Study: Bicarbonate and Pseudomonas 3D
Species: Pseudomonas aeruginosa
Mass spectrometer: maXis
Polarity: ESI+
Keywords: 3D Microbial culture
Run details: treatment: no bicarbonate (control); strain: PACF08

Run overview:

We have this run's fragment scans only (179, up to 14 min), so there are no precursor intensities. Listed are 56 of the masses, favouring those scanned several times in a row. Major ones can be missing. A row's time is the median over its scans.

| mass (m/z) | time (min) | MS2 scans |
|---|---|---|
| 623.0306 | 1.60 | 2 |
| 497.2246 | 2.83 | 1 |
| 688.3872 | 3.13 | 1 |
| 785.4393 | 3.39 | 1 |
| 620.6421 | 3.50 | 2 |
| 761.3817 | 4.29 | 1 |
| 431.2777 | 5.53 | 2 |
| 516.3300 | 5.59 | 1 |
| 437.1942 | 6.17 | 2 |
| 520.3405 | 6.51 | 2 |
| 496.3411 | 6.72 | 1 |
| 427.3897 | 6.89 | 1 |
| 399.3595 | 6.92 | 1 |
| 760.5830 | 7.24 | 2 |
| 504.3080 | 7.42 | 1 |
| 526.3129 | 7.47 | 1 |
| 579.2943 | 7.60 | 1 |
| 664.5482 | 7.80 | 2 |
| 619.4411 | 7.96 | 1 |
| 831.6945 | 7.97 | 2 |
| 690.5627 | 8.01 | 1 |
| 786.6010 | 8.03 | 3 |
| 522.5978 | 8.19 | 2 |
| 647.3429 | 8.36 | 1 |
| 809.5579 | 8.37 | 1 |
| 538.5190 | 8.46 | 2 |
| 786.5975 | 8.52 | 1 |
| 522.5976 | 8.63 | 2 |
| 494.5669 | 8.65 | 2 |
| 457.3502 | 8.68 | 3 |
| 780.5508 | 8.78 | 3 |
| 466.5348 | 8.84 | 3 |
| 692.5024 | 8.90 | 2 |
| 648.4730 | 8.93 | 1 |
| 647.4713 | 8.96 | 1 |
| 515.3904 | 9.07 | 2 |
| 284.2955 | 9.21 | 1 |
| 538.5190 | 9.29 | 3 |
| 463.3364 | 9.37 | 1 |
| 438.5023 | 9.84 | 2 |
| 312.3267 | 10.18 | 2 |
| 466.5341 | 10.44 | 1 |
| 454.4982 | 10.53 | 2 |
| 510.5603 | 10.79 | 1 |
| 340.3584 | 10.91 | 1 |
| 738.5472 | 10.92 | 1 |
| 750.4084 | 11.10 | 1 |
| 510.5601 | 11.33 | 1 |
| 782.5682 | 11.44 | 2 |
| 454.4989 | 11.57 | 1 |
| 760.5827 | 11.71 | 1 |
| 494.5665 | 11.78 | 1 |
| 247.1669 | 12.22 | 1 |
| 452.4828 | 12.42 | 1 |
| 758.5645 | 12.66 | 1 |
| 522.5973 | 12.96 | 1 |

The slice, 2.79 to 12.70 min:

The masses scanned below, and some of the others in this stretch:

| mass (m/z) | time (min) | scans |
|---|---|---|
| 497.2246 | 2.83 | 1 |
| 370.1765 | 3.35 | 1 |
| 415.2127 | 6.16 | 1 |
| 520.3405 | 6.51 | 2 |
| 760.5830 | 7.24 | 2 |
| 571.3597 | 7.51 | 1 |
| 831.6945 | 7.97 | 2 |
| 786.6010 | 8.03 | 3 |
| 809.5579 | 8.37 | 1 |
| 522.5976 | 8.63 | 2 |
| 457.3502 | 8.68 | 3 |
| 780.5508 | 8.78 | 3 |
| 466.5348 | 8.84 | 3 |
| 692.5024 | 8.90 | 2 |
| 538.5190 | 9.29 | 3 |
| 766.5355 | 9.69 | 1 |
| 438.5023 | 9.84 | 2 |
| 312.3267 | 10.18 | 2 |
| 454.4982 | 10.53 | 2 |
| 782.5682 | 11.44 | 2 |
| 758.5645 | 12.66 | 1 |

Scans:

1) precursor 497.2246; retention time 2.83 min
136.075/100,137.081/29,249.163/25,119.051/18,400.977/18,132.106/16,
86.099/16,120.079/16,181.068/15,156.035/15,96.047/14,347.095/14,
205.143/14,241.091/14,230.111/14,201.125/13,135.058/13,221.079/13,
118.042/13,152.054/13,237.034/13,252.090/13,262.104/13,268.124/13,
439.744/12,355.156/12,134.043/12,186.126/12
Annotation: Tentative composition C22H33N4O9+.
Peaks: 118.042 = C8H6O+•; 120.079 = C8H10N+; 136.075 = C8H10NO+; 152.054 = C4H10NO5+; 186.126 = C13H16N+; 201.125 = C12H15N3+•; 221.079 = C12H13O4+; 249.163 = C19H21+; 252.090 = C15H12N2O2+•; 347.095 = C12H17N3O9+•

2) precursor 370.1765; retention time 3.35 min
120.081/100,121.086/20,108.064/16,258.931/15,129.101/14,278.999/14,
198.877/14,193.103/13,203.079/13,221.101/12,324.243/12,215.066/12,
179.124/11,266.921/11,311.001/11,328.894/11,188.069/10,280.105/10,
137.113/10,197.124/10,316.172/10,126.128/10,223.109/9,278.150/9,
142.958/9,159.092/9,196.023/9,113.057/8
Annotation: Tentative composition C20H24N3O4+.

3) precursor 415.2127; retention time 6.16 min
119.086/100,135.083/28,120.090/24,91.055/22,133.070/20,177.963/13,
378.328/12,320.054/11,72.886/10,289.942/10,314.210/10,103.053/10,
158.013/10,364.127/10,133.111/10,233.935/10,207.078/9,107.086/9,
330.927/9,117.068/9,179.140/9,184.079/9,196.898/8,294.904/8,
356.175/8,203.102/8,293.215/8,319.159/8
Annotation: Composition C24H31O6+; not identified further.

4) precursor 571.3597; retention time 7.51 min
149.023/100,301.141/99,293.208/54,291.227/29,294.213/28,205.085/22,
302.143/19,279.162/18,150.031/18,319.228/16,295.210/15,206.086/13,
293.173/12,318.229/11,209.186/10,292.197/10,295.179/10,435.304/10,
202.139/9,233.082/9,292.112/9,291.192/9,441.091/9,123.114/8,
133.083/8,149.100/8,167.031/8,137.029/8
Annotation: Tentative formulas, best first: C30H55N2O4S2+ 0.11.

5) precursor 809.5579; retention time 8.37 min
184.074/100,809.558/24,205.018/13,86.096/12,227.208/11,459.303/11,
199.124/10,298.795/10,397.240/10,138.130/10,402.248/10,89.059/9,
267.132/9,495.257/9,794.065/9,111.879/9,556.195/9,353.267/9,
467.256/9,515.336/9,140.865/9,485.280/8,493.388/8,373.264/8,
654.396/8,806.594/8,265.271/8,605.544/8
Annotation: Small ions: 89.059 C4H9O2+, 86.096 C5H12N+.

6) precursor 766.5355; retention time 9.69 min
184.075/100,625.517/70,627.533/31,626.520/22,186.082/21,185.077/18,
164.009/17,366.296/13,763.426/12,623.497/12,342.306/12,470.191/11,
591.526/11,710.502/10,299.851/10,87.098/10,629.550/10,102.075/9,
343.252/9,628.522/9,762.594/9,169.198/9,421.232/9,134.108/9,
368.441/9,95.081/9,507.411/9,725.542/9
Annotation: Tentative composition C43H77NO8P+. Likely class: Glycerophospholipids.
Peaks: 184.075 = C12H10NO+; 470.191 = C22H33NO8P+; 627.533 = C41H71O4+ loss of C2H6NO4P; 629.550 = C41H73O4+ loss of C2H4NO4P

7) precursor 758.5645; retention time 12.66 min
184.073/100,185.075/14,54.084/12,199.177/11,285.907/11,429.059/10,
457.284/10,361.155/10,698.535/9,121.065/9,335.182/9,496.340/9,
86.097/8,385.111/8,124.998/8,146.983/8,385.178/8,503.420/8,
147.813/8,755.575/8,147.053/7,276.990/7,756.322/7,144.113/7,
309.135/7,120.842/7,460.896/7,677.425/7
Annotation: Likely the lipid PC 34:2 (C42H80NO8P, [M+H]+).
Peaks: 86.097 = C5H12N+; 121.065 = C8H9O+; 146.983 = C4H4O4P+; 184.073 = C5H15NO4P+; 361.155 = C20H26O4P+; 496.340 = C24H51NO7P+; 503.420 = C29H60O4P+

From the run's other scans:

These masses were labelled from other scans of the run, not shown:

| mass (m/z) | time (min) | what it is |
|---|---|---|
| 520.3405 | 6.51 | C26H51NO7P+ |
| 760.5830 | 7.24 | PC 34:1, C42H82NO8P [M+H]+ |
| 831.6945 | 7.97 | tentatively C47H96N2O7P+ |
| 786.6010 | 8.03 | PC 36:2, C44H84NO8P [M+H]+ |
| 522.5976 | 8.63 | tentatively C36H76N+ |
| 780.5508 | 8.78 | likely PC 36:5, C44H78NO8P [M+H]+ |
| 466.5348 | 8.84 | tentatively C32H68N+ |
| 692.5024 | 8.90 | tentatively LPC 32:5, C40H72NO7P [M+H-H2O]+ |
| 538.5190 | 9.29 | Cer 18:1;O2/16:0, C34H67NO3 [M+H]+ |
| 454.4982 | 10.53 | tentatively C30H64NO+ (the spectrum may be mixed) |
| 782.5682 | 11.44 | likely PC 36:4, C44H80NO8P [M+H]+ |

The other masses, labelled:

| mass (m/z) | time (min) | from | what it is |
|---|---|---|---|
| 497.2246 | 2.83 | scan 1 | tentatively C22H33N4O9+ |
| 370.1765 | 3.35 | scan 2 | tentatively C20H24N3O4+ |
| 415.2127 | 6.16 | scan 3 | probably C24H31O6+ |
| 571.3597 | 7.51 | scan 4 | unknown |
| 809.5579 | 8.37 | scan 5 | unknown |
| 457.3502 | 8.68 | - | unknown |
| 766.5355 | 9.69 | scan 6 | tentatively C43H77NO8P+ |
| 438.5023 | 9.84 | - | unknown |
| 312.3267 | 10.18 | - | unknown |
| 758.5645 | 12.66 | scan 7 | likely PC 34:2, C42H80NO8P [M+H]+ |